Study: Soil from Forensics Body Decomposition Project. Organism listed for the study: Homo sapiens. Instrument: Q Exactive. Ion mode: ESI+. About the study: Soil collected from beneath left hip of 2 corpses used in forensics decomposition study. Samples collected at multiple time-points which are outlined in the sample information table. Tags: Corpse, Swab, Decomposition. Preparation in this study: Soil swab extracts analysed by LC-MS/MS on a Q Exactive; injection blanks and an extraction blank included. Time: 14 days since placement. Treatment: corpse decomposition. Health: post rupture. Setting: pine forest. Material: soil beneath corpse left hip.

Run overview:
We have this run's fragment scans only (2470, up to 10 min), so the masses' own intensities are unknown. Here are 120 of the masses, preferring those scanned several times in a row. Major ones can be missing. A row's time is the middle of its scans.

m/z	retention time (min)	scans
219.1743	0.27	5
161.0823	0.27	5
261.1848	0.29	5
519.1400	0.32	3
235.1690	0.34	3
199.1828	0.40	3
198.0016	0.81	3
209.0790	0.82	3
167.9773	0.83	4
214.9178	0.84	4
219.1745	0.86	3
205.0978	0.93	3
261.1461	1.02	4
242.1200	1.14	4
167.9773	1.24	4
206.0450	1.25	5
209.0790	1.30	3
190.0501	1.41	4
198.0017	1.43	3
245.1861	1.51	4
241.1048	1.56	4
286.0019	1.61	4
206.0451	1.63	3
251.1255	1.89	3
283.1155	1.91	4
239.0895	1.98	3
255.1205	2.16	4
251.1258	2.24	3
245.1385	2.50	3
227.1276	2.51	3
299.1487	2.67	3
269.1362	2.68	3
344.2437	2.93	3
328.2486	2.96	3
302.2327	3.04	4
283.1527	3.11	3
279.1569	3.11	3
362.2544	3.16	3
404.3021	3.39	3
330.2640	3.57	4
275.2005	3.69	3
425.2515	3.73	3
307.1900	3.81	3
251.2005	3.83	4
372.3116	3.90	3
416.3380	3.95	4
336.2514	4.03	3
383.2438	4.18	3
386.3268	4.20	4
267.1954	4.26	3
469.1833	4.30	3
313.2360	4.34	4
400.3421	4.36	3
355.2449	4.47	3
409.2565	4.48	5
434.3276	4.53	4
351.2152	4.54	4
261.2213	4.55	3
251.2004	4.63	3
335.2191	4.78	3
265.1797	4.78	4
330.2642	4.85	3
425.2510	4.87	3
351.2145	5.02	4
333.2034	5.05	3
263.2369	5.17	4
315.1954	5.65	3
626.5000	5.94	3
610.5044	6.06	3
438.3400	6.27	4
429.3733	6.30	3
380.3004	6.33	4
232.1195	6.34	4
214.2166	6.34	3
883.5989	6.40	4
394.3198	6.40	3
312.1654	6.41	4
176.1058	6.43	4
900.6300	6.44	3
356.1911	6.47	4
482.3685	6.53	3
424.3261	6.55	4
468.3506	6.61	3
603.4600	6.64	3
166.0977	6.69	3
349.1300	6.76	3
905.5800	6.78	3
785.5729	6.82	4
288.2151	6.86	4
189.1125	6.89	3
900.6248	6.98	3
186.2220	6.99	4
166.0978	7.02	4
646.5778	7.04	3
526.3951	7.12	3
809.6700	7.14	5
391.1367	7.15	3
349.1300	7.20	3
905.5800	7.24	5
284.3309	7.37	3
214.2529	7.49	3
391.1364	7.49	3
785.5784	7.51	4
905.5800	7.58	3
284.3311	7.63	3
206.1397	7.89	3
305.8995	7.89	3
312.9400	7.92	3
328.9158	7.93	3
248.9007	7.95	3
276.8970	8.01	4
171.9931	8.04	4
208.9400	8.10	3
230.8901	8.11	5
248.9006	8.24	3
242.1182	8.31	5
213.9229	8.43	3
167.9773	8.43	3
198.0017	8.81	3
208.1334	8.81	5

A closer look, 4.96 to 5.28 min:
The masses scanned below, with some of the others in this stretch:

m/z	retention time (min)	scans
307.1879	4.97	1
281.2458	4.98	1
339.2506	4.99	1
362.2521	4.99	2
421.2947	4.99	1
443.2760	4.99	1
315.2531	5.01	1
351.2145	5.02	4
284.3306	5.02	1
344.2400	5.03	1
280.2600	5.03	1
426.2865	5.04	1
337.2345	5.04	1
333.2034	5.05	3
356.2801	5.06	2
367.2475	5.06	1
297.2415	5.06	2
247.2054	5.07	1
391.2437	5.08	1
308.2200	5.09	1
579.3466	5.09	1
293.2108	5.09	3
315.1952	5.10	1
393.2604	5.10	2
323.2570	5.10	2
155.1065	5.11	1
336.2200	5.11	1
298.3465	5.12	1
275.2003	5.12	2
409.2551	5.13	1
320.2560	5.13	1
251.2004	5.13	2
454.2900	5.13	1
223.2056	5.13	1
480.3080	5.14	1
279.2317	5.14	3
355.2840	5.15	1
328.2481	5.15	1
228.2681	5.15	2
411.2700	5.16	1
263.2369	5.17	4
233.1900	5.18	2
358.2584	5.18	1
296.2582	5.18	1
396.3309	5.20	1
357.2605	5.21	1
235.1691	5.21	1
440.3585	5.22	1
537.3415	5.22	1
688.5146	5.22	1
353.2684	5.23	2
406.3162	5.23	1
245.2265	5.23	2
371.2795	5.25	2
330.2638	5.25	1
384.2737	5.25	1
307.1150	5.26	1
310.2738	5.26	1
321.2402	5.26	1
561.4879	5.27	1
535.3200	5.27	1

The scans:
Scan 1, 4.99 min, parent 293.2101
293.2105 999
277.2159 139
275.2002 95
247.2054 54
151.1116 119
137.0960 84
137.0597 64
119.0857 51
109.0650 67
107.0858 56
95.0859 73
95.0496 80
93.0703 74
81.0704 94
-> Ion formula C18H29O3+; adduct and structure open. Estimated probability 1.00. Likely class: Fatty Acyls.
Peaks:
81.0704 C6H9+
93.0703 C7H9+
95.0496 C6H7O+ (C12H22O2 lost)
95.0859 C7H11+ (C11H18O3 lost)
107.0858 C8H11+ (C10H18O3 lost)
109.0650 C7H9O+ (C11H20O2 lost)
119.0857 C9H11+ (C9H18O3 lost)
137.0597 C8H9O2+ (C10H20O lost)
137.0960 C9H13O+ (C9H16O2 lost)
151.1116 C10H15O+ (C8H14O2 lost)
247.2054 C17H27O+ (CH2O2 lost)
275.2002 C18H27O2+ (H2O lost)
293.2105 C18H29O3+ precursor

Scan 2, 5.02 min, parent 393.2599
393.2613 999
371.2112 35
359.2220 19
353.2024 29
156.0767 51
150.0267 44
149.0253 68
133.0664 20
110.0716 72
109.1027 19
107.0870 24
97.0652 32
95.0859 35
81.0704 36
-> Ion formula probably C21H38NaO5+. A better scan would help confirm this.

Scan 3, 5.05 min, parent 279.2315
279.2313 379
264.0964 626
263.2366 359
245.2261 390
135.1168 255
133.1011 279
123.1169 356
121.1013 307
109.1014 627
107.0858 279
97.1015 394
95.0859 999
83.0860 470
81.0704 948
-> Ion formula C18H31O2+; adduct and structure open. Estimated probability 1.00.
Peaks:
81.0704 C6H9+ (C12H22O2 lost)
83.0860 C6H11+ (C12H20O2 lost)
95.0859 C7H11+ (C11H20O2 lost)
97.1015 C7H13+ (C11H18O2 lost)
107.0858 C8H11+ (C10H20O2 lost)
109.1014 C8H13+ (C10H18O2 lost)
123.1169 C9H15+ (C9H16O2 lost)
279.2313 C18H31O2+ precursor

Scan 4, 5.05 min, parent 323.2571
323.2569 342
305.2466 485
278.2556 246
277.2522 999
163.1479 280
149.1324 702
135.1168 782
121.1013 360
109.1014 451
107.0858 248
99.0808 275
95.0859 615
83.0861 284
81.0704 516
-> Likely formula C20H34O3 ([M+H]+, ion C20H35O3+). Estimated probability 0.86.
Peaks:
81.0704 C6H9+
83.0861 C6H11+
95.0859 C7H11+
99.0808 C6H11O+
107.0858 C8H11+
109.1014 C8H13+
149.1324 C11H17+ (C9H18O3 lost)
163.1479 C12H19+ (C8H16O3 lost)
277.2522 C19H33O+ (CH2O2 lost)
305.2466 C20H33O2+ (H2O lost)
323.2569 C20H35O3+ precursor
Chance of each structure for C20H34O3 [M+H]+:
Imbricatolic Acid, C=C1CCC2C(C)(C(=O)O)CCCC2(C)C1CCC(C)CCO (0.13)
something else (0.87)

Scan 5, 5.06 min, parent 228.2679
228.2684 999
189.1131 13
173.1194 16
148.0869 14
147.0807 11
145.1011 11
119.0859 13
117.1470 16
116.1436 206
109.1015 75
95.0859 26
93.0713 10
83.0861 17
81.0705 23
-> Ion formula C15H34N+; adduct and structure open. Estimated probability 1.00. Likely class: Organonitrogen compounds.
Peaks:
83.0861 C6H11+
116.1436 C7H18N+ (C8H16 lost)
228.2684 C15H34N+ precursor

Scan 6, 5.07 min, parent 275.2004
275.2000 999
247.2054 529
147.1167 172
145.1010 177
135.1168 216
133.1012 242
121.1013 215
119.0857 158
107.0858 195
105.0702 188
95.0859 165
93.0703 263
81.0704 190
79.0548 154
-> Ion formula C18H27O2+; adduct and structure open. Estimated probability 1.00.
Peaks:
79.0548 C6H7+ (C12H20O2 lost)
81.0704 C6H9+ (C12H18O2 lost)
93.0703 C7H9+ (C11H18O2 lost)
95.0859 C7H11+ (C11H16O2 lost)
105.0702 C8H9+ (C10H18O2 lost)
107.0858 C8H11+ (C10H16O2 lost)
119.0857 C9H11+ (C9H16O2 lost)
145.1010 C11H13+ (C7H14O2 lost)
147.1167 C11H15+ (C7H12O2 lost)
247.2054 C17H27O+ (CO lost)
275.2000 C18H27O2+ precursor

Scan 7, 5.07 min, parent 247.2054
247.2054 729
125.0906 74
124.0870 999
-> Ion formula C17H27O+; adduct and structure open.

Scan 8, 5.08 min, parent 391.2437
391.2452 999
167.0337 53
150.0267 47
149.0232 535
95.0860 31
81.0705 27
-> Ion formula probably C21H36NaO5+. Estimated probability 0.72.
Peaks:
81.0705 C6H9+
95.0860 C7H11+
149.0232 C8H5O3+
167.0337 C8H7O4+
391.2452 C21H36NaO5+ precursor

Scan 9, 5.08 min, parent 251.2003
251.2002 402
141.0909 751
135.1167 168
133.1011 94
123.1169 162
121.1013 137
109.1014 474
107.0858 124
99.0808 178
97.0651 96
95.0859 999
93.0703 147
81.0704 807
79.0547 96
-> Ion formula C16H27O2+; adduct and structure open. Estimated probability 1.00.
Peaks:
79.0547 C6H7+ (C10H20O2 lost)
81.0704 C6H9+ (C10H18O2 lost)
93.0703 C7H9+ (C9H18O2 lost)
95.0859 C7H11+ (C9H16O2 lost)
97.0651 C6H9O+ (C10H18O lost)
99.0808 C6H11O+ (C10H16O lost)
107.0858 C8H11+ (C8H16O2 lost)
109.1014 C8H13+ (C8H14O2 lost)
123.1169 C9H15+ (C7H12O2 lost)
141.0909 C8H13O2+ (C8H14 lost)
251.2002 C16H27O2+ precursor

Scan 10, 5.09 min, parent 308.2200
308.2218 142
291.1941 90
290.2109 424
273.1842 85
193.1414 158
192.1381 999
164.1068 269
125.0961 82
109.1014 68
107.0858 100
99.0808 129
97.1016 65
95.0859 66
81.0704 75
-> Ion formula C18H30NO3+; adduct and structure open. Estimated probability 1.00.
Peaks:
81.0704 C6H9+
95.0859 C7H11+
97.1016 C7H13+
99.0808 C6H11O+
107.0858 C8H11+
109.1014 C8H13+ (C10H17NO3 lost)
125.0961 C8H13O+ (C10H17NO2 lost)
164.1068 C10H14NO+ (C8H16O2 lost)
192.1381 C12H18NO+ (C6H12O2 lost)
273.1842 C18H25O2+ (H2O + NH3 lost)
290.2109 C18H28NO2+ (H2O lost)
291.1941 C18H27O3+ (NH3 lost)
308.2218 C18H30NO3+ precursor

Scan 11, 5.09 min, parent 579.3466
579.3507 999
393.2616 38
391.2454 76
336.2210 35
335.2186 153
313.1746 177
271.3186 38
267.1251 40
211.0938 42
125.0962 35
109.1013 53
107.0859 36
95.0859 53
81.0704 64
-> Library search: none. No formula scored well. Small ions: 109.1013 C8H13+, 107.0859 C8H11+, 95.0859 C7H11+, 81.0704 C6H9+.

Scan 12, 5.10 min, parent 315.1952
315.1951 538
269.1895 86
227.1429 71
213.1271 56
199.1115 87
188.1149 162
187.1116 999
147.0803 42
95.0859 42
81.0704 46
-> C20H26O3, seen as [M+H]+. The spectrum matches 1,4a-dimethyl-9-oxo-7-propan-2-yl-3,4,10,10a-tetrahydro-2H-phenanthrene-1-carboxylic acid, C1C(=O)c2cc(C(C)C)ccc2C2(C)CCCC(C)(C(=O)O)C12 (MSI level 2).
Peaks:
147.0803 C10H11O+ (C10H16O2 lost)
187.1116 C13H15O+ (C7H12O2 lost)
199.1115 C14H15O+ (C6H12O2 lost)
213.1271 C15H17O+ (C5H10O2 lost)
227.1429 C16H19O+ (C4H8O2 lost)
269.1895 C19H25O+ (CH2O2 lost)
315.1951 C20H27O3+ precursor

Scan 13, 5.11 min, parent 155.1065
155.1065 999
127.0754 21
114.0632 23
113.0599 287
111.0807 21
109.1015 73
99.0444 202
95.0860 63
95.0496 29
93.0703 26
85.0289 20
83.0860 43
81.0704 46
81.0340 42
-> Ion formula C9H15O2+; adduct and structure open. Estimated probability 1.00.
Peaks:
81.0340 C5H5O+ (C4H10O lost)
81.0704 C6H9+ (C3H6O2 lost)
83.0860 C6H11+ (C3H4O2 lost)
85.0289 C4H5O2+ (C5H10 lost)
93.0703 C7H9+ (C2H6O2 lost)
95.0496 C6H7O+ (C3H8O lost)
95.0860 C7H11+ (C2H4O2 lost)
99.0444 C5H7O2+ (C4H8 lost)
109.1015 C8H13+ (CH2O2 lost)
111.0807 C7H11O+ (C2H4O lost)
113.0599 C6H9O2+ (C3H6 lost)
127.0754 C7H11O2+ (C2H4 lost)
155.1065 C9H15O2+ precursor

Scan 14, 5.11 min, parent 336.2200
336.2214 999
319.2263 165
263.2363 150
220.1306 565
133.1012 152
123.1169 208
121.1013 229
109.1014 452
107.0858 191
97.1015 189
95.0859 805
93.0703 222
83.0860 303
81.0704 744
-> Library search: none. No formula scored well. Small ions: 123.1169 C9H15+, 109.1014 C8H13+, 107.0858 C8H11+, 97.1015 C7H13+, 95.0859 C7H11+, 93.0703 C7H9+, 83.0860 C6H11+, 81.0704 C6H9+.

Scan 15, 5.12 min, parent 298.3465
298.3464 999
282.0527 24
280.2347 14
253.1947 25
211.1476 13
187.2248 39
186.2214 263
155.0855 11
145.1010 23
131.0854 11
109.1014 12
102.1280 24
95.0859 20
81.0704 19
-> Ion formula C20H44N+; adduct and structure open. Estimated probability 0.97. Likely class: Organonitrogen compounds.
Peaks:
102.1280 C6H16N+ (C14H28 lost)
186.2214 C12H28N+ (C8H16 lost)
298.3464 C20H44N+ precursor

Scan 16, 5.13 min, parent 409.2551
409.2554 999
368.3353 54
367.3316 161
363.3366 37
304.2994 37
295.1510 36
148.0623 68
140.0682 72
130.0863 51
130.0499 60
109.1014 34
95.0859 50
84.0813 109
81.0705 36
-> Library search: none. No formula scored well. Small ions: 130.0499 C5H8NO3+, 109.1014 C8H13+, 95.0859 C7H11+, 84.0813 C5H10N+, 81.0705 C6H9+. Often a marker: 84.0813 (lysine or pipecolate immonium); isomers are possible.

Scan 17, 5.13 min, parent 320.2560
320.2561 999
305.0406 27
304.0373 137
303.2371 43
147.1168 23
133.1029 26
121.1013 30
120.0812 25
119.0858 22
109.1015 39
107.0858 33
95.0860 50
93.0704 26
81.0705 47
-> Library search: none. No formula scored well. Small ions: 120.0812 C8H10N+, 119.0858 C9H11+, 109.1015 C8H13+, 107.0858 C8H11+, 95.0860 C7H11+, 93.0704 C7H9+, 81.0705 C6H9+. Often a marker: 120.0812 (phenylalanine immonium); isomers are possible.

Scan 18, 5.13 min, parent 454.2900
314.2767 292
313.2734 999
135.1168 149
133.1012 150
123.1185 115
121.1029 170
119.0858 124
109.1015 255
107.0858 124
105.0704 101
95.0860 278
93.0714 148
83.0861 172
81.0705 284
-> Level 3: C21H44NO7P | [M+H]+ | LPE 16:0 or isomer.
Peaks:
81.0705 C6H9+
83.0861 C6H11+
95.0860 C7H11+
105.0704 C8H9+
107.0858 C8H11+
109.1015 C8H13+
119.0858 C9H11+
313.2734 C19H37O3+ (C2H8NO4P lost)

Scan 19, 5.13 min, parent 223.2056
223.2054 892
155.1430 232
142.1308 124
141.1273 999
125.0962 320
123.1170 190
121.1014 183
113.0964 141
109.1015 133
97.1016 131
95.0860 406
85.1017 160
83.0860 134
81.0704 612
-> Ion formula C15H27O+; adduct and structure open. Estimated probability 1.00.
Peaks:
81.0704 C6H9+ (C9H18O lost)
83.0860 C6H11+ (C9H16O lost)
85.1017 C6H13+ (C9H14O lost)
95.0860 C7H11+ (C8H16O lost)
97.1016 C7H13+ (C8H14O lost)
109.1015 C8H13+ (C7H14O lost)
113.0964 C7H13O+ (C8H14 lost)
123.1170 C9H15+ (C6H12O lost)
125.0962 C8H13O+ (C7H14 lost)
141.1273 C9H17O+ (C6H10 lost)
155.1430 C10H19O+ (C5H8 lost)
223.2054 C15H27O+ precursor

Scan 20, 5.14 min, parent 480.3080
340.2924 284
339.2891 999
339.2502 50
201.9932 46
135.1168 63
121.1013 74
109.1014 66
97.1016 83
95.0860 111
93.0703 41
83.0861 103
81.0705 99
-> [M+H]+ of LPE 18:1, C23H46NO7P (rule-based lipid annotation).
Peaks:
81.0705 C6H9+
83.0861 C6H11+
93.0703 C7H9+
95.0860 C7H11+
97.1016 C7H13+
109.1014 C8H13+
339.2891 C21H39O3+ (C2H8NO4P lost)

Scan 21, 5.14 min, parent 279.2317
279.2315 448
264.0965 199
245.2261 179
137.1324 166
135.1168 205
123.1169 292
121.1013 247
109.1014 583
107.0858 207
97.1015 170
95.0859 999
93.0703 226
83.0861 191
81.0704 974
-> Ion formula C18H31O2+; adduct and structure open. Estimated probability 1.00.
Peaks:
81.0704 C6H9+ (C12H22O2 lost)
83.0861 C6H11+ (C12H20O2 lost)
93.0703 C7H9+ (C11H22O2 lost)
95.0859 C7H11+ (C11H20O2 lost)
97.1015 C7H13+ (C11H18O2 lost)
107.0858 C8H11+ (C10H20O2 lost)
109.1014 C8H13+ (C10H18O2 lost)
123.1169 C9H15+ (C9H16O2 lost)
137.1324 C10H17+ (C8H14O2 lost)
279.2315 C18H31O2+ precursor

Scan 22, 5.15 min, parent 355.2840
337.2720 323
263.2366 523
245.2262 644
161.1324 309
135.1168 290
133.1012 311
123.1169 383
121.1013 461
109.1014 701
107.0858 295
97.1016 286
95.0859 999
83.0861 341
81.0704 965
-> Likely formula C21H38O4 ([M+H]+, ion C21H39O4+). Estimated probability 0.95.
Peaks:
81.0704 C6H9+
83.0861 C6H11+
95.0859 C7H11+
97.1016 C7H13+
107.0858 C8H11+
109.1014 C8H13+
123.1169 C9H15+
161.1324 C12H17+
245.2262 C18H29+
263.2366 C18H31O+ (C3H8O3 lost)

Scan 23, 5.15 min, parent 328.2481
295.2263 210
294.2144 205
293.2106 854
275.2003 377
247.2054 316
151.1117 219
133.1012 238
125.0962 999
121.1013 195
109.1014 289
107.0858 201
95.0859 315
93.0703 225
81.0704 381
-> Ion formula probably C18H34NO4+. Another ion of the same compound would help confirm this. Estimated probability 0.87.
Peaks:
81.0704 C6H9+
93.0703 C7H9+
95.0859 C7H11+
107.0858 C8H11+
109.1014 C8H13+
125.0962 C8H13O+
151.1117 C10H15O+ (C8H19NO3 lost)
247.2054 C17H27O+
275.2003 C18H27O2+ (2 H2O + NH3 lost)
293.2106 C18H29O3+ (H2O + NH3 lost)

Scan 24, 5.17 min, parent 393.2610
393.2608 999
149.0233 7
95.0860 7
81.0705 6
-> Likely formula C21H38O5 ([M+Na]+, ion C21H38NaO5+). A better scan would help confirm this. Estimated probability 0.72.
Peaks:
81.0705 C6H9+
95.0860 C7H11+
393.2608 C21H38NaO5+ precursor

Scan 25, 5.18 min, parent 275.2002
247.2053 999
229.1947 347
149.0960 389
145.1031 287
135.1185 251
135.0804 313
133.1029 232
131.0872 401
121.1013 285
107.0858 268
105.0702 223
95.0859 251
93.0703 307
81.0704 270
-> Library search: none. No formula scored well. Losses from the precursor: CO to 247.2053, CH2O2 to 229.1947. Small ions: 107.0858 C8H11+, 105.0702 C8H9+, 95.0859 C7H11+, 93.0703 C7H9+, 81.0704 C6H9+.

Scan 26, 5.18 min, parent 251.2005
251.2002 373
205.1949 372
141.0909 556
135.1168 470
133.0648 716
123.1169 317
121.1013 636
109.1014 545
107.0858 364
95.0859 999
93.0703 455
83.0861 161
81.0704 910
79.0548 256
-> Ion formula C16H27O2+; adduct and structure open. Estimated probability 1.00.
Peaks:
79.0548 C6H7+ (C10H20O2 lost)
81.0704 C6H9+ (C10H18O2 lost)
83.0861 C6H11+ (C10H16O2 lost)
93.0703 C7H9+ (C9H18O2 lost)
95.0859 C7H11+ (C9H16O2 lost)
107.0858 C8H11+ (C8H16O2 lost)
109.1014 C8H13+ (C8H14O2 lost)
123.1169 C9H15+ (C7H12O2 lost)
133.0648 C9H9O+
141.0909 C8H13O2+ (C8H14 lost)
205.1949 C15H25+ (CH2O2 lost)
251.2002 C16H27O2+ precursor

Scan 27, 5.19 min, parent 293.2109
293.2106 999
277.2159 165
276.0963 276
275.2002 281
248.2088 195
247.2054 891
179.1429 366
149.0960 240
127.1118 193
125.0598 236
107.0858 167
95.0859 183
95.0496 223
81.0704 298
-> Ion formula C18H29O3+; adduct and structure open. Estimated probability 1.00.
Peaks:
81.0704 C6H9+
95.0496 C6H7O+ (C12H22O2 lost)
95.0859 C7H11+ (C11H18O3 lost)
107.0858 C8H11+ (C10H18O3 lost)
125.0598 C7H9O2+ (C11H20O lost)
127.1118 C8H15O+ (C10H14O2 lost)
149.0960 C10H13O+ (C8H16O2 lost)
179.1429 C12H19O+ (C6H10O2 lost)
247.2054 C17H27O+ (CH2O2 lost)
275.2002 C18H27O2+ (H2O lost)
293.2106 C18H29O3+ precursor

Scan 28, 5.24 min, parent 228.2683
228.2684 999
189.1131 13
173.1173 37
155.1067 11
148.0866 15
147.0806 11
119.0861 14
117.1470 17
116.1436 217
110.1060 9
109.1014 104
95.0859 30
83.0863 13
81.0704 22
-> Ion formula C15H34N+; adduct and structure open. Estimated probability 1.00.
Peaks:
83.0863 C6H11+
116.1436 C7H18N+ (C8H16 lost)
228.2684 C15H34N+ precursor

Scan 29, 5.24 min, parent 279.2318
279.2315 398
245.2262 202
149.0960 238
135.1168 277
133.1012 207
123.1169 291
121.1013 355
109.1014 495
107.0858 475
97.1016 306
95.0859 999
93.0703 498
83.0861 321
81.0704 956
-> Ion formula C18H31O2+; adduct and structure open. Estimated probability 1.00. Likely class: Fatty Acyls.
Peaks:
81.0704 C6H9+ (C12H22O2 lost)
83.0861 C6H11+ (C12H20O2 lost)
93.0703 C7H9+ (C11H22O2 lost)
95.0859 C7H11+ (C11H20O2 lost)
97.1016 C7H13+ (C11H18O2 lost)
107.0858 C8H11+ (C10H20O2 lost)
109.1014 C8H13+ (C10H18O2 lost)
123.1169 C9H15+ (C9H16O2 lost)
149.0960 C10H13O+ (C8H18O lost)
279.2315 C18H31O2+ precursor

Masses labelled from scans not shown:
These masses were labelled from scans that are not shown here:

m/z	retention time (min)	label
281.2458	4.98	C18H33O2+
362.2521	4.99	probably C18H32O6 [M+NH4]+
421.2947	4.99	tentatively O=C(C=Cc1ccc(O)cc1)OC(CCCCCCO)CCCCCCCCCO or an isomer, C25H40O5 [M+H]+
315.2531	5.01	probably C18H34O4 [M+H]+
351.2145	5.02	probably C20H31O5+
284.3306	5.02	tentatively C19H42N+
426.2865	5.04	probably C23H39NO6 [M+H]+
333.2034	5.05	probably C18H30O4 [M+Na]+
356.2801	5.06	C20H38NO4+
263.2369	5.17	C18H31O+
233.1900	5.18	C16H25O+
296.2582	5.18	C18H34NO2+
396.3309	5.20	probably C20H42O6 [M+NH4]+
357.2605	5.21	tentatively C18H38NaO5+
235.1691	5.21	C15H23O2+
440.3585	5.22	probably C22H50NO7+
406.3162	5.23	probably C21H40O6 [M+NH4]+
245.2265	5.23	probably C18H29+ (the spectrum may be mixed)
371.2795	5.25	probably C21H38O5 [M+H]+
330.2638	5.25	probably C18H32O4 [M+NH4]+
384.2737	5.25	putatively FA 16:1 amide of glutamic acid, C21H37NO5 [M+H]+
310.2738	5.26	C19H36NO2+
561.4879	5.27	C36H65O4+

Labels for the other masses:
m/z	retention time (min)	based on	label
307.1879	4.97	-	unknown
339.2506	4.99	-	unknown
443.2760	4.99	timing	probably [M+Na]+ of the molecule that gives 421.2947 (tentatively O=C(C=Cc1ccc(O)cc1)OC(CCCCCCO)CCCCCCCCCO or an isomer)
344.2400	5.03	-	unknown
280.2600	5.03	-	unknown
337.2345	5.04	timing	probably [M+Na]+ of the molecule that gives 315.2531 (C18H34O4)
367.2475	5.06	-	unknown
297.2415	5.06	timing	probably [M+H-H2O]+ of the molecule that gives 315.2531 (C18H34O4)
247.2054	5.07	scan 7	probably C17H27O+
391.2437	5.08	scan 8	tentatively C21H36NaO5+
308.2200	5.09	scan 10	C18H30NO3+
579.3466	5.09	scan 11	unknown
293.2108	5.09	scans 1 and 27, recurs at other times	C18H29O3+ (perhaps background, or a peak's tail)
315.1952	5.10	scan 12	putatively 1,4a-dimethyl-9-oxo-7-propan-2-yl-3,4,10,10a-tetrahydro-2H-phenanthrene-1-carboxylic acid, C20H26O3 [M+H]+
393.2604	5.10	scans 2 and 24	probably C21H38O5 [M+Na]+
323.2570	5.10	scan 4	probably C20H34O3 [M+H]+
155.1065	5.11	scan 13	C9H15O2+
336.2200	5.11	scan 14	unknown
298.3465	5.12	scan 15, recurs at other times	C20H44N+ (perhaps background, or a peak's tail)
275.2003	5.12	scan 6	C18H27O2+
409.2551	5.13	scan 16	unknown
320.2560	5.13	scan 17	unknown
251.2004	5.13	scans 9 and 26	C16H27O2+
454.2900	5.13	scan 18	tentatively LPE 16:0 or an isomer, C21H44NO7P [M+H]+
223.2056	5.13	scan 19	C15H27O+
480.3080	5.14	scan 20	LPE 18:1, C23H46NO7P [M+H]+
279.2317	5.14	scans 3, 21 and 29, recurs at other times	C18H31O2+ (perhaps background, or a peak's tail)
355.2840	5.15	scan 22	probably C21H38O4 [M+H]+
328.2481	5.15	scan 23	tentatively C18H34NO4+
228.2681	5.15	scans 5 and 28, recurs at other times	C15H34N+ (perhaps background, or a peak's tail)
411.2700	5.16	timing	probably [M+Na]+ of the molecule that gives 406.3162 (C21H40O6)
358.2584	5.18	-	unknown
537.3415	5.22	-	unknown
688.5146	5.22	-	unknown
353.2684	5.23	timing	probably [M+H-H2O]+ of the molecule that gives 371.2795 (C21H38O5)
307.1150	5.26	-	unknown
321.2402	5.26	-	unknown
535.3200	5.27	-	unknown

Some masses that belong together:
- At 4.99 min, 2 masses probably come from one molecule, tentatively O=C(C=Cc1ccc(O)cc1)OC(CCCCCCO)CCCCCCCCCO or an isomer (C25H40O5): 421.2947 [M+H]+ and 443.2760 [M+Na]+.
- At 5.01 min, 3 masses probably come from one molecule, C18H34O4: 315.2531 [M+H]+, 337.2345 [M+Na]+ and 297.2415 [M+H-H2O]+.
- At 5.23 min, 2 masses probably come from one molecule, C21H40O6: 406.3162 [M+NH4]+ and 411.2700 [M+Na]+.
- At 5.25 min, 2 masses probably come from one molecule, C21H38O5: 371.2795 [M+H]+ and 353.2684 [M+H-H2O]+.